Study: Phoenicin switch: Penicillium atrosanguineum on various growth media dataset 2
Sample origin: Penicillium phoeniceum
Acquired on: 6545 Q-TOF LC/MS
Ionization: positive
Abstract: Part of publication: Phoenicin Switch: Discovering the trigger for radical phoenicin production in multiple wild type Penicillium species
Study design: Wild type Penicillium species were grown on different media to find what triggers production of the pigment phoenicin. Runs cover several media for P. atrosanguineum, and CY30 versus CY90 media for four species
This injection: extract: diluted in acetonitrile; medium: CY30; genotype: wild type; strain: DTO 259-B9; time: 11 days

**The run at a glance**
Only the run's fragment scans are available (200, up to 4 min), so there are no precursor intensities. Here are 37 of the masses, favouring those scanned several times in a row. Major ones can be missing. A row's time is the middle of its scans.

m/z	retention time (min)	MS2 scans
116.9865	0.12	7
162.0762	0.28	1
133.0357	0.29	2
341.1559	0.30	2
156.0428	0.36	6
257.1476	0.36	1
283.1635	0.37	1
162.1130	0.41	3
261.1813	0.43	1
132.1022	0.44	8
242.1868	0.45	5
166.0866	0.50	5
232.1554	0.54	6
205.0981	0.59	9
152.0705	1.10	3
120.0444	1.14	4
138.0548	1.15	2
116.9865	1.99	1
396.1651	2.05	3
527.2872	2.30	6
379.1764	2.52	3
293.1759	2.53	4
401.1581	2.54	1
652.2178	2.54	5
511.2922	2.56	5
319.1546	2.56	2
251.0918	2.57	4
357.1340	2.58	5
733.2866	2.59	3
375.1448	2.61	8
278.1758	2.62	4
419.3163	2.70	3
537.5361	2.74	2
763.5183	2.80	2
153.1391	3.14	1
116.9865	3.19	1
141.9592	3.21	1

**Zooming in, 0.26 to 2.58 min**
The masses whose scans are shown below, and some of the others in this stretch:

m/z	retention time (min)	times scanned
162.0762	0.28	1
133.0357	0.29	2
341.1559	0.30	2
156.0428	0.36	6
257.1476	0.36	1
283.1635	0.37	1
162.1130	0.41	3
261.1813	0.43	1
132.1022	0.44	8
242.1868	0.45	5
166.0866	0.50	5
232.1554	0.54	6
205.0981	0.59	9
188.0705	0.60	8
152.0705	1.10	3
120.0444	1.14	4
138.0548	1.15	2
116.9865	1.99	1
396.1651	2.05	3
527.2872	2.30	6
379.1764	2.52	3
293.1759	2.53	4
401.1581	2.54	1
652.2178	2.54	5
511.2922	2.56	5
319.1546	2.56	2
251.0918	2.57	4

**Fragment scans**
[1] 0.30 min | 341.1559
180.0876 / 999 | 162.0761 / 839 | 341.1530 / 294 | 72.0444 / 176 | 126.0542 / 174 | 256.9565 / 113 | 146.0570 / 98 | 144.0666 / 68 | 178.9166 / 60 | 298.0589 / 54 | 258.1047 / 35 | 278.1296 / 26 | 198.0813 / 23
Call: [M+H]+ of C12H24N2O9; probably Glycan Chitobiose, NC1C(OC2C(CO)OC(O)C(N)C2O)OC(CO)C(O)C1O or a near isomer. (p = 0.75).
Assigned peaks: 72.0444: C3H6NO+; 126.0542: C6H8NO2+; 144.0666: C6H10NO3+; 162.0761: C6H12NO4+; 180.0876: C6H14NO5+; 341.1530: C12H25N2O9+ precursor
Structure candidates for C12H24N2O9 [M+H]+, most likely first: Glycan Chitobiose, NC1C(OC2C(CO)OC(O)C(N)C2O)OC(CO)C(O)C1O 0.34; beta-GlcpN-(1->3)-GlcpN, NC1C(OC2C(N)C(O)OC(CO)C2O)OC(CO)C(O)C1O 0.18; lactosediamine, NC(C=O)C(O)C(OC1OC(CO)C(O)C(O)C1N)C(O)CO 0.10; Fortimicin FU-10, NC1C(OC2C(N)C(O)C(O)C(O)C2O)OC(CO)C(O)C1O 0.08; NC1C(OC2OC(CO)C(O)C(O)C2N)OC(CO)C(O)C1O 0.05; something else 0.25

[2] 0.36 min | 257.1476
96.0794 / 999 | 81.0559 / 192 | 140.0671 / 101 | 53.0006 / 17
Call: Ion formula probably C10H22N2NaO4+. (p = 0.77).
Assigned peaks: 140.0671: C5H11NNaO2+

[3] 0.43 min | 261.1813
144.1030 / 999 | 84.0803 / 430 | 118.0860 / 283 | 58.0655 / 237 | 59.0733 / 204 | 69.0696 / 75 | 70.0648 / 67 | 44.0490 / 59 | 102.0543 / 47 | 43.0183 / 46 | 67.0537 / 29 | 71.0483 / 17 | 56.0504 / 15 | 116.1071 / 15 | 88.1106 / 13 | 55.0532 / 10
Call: Ion formula probably C12H25N2O4+. (p = 0.52).
Assigned peaks: 43.0183: C2H3O+; 44.0490: C2H6N+; 58.0655: C3H8N+; 69.0696: C5H9+; 70.0648: C4H8N+; 84.0803: C5H10N+; 102.0543: C4H8NO2+; 118.0860: C5H12NO2+; 144.1030: C7H14NO2+

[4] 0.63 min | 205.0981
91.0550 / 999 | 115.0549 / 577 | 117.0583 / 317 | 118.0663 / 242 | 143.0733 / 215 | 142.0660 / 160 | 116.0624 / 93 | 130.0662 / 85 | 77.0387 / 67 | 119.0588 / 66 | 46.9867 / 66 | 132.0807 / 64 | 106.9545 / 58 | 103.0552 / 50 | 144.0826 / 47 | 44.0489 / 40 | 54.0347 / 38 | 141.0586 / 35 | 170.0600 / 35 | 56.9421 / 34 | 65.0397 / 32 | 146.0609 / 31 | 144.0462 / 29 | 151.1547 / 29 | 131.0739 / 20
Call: C11H13N2O2+; most likely C11H12N2O2 as [M+H]+. No structure assigned. (p = 0.95).
Assigned peaks: 44.0489: C2H6N+; 77.0387: C6H5+; 91.0550: C7H7+; 103.0552: C8H7+; 115.0549: C9H7+ (C2H6N2O2 lost); 118.0663: C8H8N+ (C3H5NO2 lost); 119.0588: C7H7N2+ (C4H6O2 lost); 130.0662: C9H8N+ (C2H5NO2 lost); 132.0807: C9H10N+ (C2H3NO2 lost); 142.0660: C10H8N+ (CH5NO2 lost)

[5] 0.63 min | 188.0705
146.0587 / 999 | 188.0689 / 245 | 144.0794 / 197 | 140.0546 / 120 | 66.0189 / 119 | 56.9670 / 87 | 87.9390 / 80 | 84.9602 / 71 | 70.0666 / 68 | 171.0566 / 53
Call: Appears at about the same time as scan 4, and together they fit one molecule, C11H12N2O2, as [M+H]+ there and [M+H-NH3]+ here. The ion is then C11H10NO2+.
Assigned peaks: 144.0794: C10H10N+ (CO2 lost); 146.0587: C9H8NO+ (C2H2O lost); 188.0689: C11H10NO2+ precursor

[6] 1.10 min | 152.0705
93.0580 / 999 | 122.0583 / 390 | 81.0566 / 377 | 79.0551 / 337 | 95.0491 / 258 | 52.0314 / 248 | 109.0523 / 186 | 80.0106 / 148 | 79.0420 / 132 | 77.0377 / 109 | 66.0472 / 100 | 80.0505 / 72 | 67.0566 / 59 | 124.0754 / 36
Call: C8H10NO2+; most likely C8H9NO2 as [M+H]+. No structure assigned. (p = 0.94).
Assigned peaks: 77.0377: C6H5+ (C2H5NO2 lost); 79.0551: C6H7+ (C2H3NO2 lost); 80.0505: C5H6N+ (C3H4O2 lost); 95.0491: C6H7O+ (C2H3NO lost); 122.0583: C7H8NO+ (CH2O lost)
Structure candidates for C8H9NO2 [M+H]+, most likely first: N-(4-methoxyphenyl)formamide, COc1ccc(NC=O)cc1 0.11; 2-amino-5-methoxybenzaldehyde, COc1ccc(N)c(C=O)c1 0.04; something else 0.85

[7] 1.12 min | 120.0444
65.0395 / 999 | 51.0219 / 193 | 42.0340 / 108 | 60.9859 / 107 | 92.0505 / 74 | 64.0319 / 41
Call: Composition C7H6NO+; not identified further. (p = 0.97).
Assigned peaks: 51.0219: C4H3+ (C3H3NO lost); 65.0395: C5H5+ (C2HNO lost); 92.0505: C6H6N+ (CO lost)

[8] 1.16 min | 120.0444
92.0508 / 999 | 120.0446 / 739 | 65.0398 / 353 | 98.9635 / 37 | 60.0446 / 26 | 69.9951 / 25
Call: C7H6NO+; most likely C7H5NO as [M+H]+. No structure assigned. (p = 0.99).
Assigned peaks: 65.0398: C5H5+ (C2HNO lost); 92.0508: C6H6N+ (CO lost); 120.0446: C7H6NO+ precursor
Structure candidates for C7H5NO [M+H]+, most likely first: 2-Hydroxybenzonitrile, N#Cc1ccccc1O 0.44; 4-Hydroxybenzonitrile, N#Cc1ccc(O)cc1 0.06; Anthranil, c1ccc2nocc2c1 0.04; something else 0.46

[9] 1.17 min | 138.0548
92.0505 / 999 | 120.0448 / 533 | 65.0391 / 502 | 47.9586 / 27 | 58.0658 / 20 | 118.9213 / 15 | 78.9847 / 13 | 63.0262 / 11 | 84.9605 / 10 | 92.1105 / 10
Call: Composition C7H8NO2+; not identified further. (p = 1.00).
Assigned peaks: 65.0391: C5H5+ (C2H3NO2 lost); 92.0505: C6H6N+ (CH2O2 lost); 120.0448: C7H6NO+ (H2O lost)

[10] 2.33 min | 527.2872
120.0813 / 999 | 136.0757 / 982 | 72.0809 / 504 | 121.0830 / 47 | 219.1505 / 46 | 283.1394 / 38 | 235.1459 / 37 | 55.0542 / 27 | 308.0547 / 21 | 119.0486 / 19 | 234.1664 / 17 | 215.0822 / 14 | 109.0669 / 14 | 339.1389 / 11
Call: Composition C28H39N4O6+; not identified further. (p = 1.00).
Assigned peaks: 72.0809: C4H10N+; 120.0813: C8H10N+; 136.0757: C8H10NO+; 219.1505: C13H19N2O+

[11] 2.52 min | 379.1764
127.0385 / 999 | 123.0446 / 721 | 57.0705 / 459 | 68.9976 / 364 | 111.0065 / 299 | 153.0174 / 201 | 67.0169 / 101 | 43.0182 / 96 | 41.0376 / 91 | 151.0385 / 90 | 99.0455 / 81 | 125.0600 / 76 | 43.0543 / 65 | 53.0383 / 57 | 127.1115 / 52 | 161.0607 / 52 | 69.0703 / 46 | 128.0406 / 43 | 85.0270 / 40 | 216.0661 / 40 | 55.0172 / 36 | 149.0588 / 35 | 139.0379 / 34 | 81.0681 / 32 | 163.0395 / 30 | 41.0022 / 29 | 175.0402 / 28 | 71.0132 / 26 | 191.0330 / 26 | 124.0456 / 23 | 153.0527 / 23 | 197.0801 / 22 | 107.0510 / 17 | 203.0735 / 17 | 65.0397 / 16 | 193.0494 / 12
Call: Ion formula probably C20H27O7+. This ion alone may not settle the call. (p = 0.54).
Assigned peaks: 41.0376: C3H5+; 43.0182: C2H3O+; 43.0543: C3H7+; 53.0383: C4H5+; 57.0705: C4H9+; 67.0169: C4H3O+; 68.9976: C3HO2+; 69.0703: C5H9+; 85.0270: C4H5O2+; 99.0455: C5H7O2+; 111.0065: C5H3O3+; 123.0446: C7H7O2+; 125.0600: C7H9O2+; 127.0385: C6H7O3+; 127.1115: C8H15O+; 151.0385: C8H7O3+; 153.0174: C7H5O4+; 161.0607: C10H9O2+

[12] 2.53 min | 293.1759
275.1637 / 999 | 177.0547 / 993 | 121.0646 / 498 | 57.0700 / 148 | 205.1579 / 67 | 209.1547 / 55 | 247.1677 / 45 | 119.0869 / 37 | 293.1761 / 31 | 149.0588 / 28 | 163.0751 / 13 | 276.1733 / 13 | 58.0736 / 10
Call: C17H25O4+; most likely C17H24O4 as [M+H]+. No structure assigned. (p = 0.98).
Assigned peaks: 57.0700: C4H9+; 121.0646: C8H9O+; 177.0547: C10H9O3+; 205.1579: C14H21O+ (C3H4O3 lost); 209.1547: C13H21O2+ (C4H4O2 lost); 247.1677: C16H23O2+ (CH2O2 lost); 275.1637: C17H23O3+ (H2O lost); 293.1761: C17H25O4+ precursor
Structure candidates for C17H24O4 [M+H]+, most likely first: 4-(4-heptoxyphenyl)-4-oxobutanoic acid, CCCCCCCOc1ccc(C(=O)CCC(=O)O)cc1 0.44; something else 0.56

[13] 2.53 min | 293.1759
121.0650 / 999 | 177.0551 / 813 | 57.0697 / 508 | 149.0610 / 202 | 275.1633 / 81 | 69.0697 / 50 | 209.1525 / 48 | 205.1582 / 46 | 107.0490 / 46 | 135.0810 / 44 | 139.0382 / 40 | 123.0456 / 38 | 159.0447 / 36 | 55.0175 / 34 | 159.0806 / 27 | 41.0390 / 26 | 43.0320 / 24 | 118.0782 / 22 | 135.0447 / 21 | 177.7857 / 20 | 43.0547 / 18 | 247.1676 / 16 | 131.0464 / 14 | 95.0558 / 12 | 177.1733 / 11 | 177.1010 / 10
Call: C17H25O4+; most likely C17H24O4 as [M+H]+. No structure assigned. (p = 0.96).
Assigned peaks: 57.0697: C4H9+; 69.0697: C5H9+; 107.0490: C7H7O+; 121.0650: C8H9O+; 135.0810: C9H11O+; 139.0382: C7H7O3+; 149.0610: C9H9O2+; 177.0551: C10H9O3+; 205.1582: C14H21O+ (C3H4O3 lost); 209.1525: C13H21O2+ (C4H4O2 lost); 275.1633: C17H23O3+ (H2O lost)
Structure candidates for C17H24O4 [M+H]+, most likely first: 4-(4-heptoxyphenyl)-4-oxobutanoic acid, CCCCCCCOc1ccc(C(=O)CCC(=O)O)cc1 0.44; something else 0.56

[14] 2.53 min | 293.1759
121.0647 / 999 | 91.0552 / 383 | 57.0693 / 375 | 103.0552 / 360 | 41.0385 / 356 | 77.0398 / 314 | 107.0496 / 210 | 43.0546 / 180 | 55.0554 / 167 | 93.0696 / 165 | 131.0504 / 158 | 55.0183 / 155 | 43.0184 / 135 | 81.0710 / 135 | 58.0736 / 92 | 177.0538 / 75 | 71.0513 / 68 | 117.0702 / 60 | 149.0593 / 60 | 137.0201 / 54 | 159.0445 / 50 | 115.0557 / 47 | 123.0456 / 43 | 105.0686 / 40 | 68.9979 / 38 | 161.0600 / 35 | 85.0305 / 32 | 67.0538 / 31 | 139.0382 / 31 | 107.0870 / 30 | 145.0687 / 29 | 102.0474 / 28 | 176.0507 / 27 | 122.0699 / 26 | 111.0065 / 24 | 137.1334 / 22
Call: Ion formula probably C17H25O4+. (p = 0.60).
Assigned peaks: 41.0385: C3H5+; 43.0184: C2H3O+; 43.0546: C3H7+; 55.0183: C3H3O+; 55.0554: C4H7+; 57.0693: C4H9+; 77.0398: C6H5+; 81.0710: C6H9+; 91.0552: C7H7+; 93.0696: C7H9+; 103.0552: C8H7+; 105.0686: C8H9+; 107.0496: C7H7O+; 115.0557: C9H7+; 117.0702: C9H9+; 121.0647: C8H9O+; 123.0456: C7H7O2+; 131.0504: C9H7O+; 149.0593: C9H9O2+; 159.0445: C10H7O2+; 177.0538: C10H9O3+
Structure candidates for C17H24O4 [M+H]+, most likely first: 1-[2,4-dihydroxy-6-(2-oxopropyl)phenyl]octan-1-one, CCCCCCCC(=O)c1c(O)cc(O)cc1CC(C)=O 0.46; something else 0.54

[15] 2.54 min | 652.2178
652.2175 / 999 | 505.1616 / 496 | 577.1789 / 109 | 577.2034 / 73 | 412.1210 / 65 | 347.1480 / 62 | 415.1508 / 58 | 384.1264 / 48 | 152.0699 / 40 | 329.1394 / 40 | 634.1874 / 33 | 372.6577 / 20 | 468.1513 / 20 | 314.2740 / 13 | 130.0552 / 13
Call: Formula candidates: C37H34NO10+ 0.14.

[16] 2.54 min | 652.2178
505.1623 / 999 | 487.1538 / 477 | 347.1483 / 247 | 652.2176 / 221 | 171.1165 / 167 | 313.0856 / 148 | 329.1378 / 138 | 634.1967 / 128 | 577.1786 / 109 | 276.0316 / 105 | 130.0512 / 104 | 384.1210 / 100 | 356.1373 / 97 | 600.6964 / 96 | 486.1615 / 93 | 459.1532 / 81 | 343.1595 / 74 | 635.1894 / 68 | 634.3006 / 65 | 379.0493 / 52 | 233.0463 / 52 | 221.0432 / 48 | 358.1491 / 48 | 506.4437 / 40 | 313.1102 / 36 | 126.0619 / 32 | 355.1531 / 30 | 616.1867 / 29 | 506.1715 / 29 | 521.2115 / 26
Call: Formula candidates: C37H34NO10+ 0.27.

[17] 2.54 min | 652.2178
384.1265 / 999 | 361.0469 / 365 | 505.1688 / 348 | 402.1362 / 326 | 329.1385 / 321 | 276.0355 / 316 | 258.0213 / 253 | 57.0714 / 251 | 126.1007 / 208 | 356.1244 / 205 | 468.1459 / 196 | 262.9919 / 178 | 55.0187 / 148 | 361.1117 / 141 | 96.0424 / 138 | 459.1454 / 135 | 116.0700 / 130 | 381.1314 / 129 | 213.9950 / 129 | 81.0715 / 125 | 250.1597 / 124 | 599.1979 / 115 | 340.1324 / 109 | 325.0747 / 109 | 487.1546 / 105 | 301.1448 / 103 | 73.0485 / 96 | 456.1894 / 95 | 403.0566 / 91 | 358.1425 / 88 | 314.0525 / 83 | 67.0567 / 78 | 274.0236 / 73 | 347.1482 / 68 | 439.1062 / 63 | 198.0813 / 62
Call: By mass alone: 116.0700 C5H10NO2+, 81.0715 C6H9+, 57.0714 C4H9+, 55.0187 C3H3O+. Formula candidates: C37H34NO10+ 0.18.

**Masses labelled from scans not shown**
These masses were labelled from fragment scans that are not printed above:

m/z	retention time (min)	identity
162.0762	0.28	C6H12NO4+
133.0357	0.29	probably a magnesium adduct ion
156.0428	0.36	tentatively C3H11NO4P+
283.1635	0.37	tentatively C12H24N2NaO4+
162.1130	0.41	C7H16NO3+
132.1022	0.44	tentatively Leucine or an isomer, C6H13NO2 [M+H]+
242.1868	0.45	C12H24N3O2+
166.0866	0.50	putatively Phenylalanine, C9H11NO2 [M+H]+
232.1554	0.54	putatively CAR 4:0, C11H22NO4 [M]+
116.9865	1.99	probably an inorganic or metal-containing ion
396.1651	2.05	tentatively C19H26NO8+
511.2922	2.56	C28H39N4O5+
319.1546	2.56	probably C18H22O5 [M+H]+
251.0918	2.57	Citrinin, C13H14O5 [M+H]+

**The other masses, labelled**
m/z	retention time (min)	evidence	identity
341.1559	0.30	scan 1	likely Glycan Chitobiose or an isomer, C12H24N2O9 [M+H]+
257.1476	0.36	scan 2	tentatively C10H22N2NaO4+
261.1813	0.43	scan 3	tentatively C12H25N2O4+
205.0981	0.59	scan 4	probably C11H12N2O2 [M+H]+
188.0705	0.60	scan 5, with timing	probably [M+H-NH3]+ of the molecule that gives 205.0981 (C11H12N2O2)
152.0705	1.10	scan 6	probably C8H9NO2 [M+H]+
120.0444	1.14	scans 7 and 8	probably C7H5NO [M+H]+
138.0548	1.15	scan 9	C7H8NO2+
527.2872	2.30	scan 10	C28H39N4O6+
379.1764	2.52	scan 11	tentatively C20H27O7+
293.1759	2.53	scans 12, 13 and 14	probably C17H24O4 [M+H]+
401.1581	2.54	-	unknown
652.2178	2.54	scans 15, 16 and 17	unknown

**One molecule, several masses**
- At 0.59 min, 2 masses probably come from one molecule, C11H12N2O2: 205.0981 [M+H]+ and 188.0705 [M+H-NH3]+.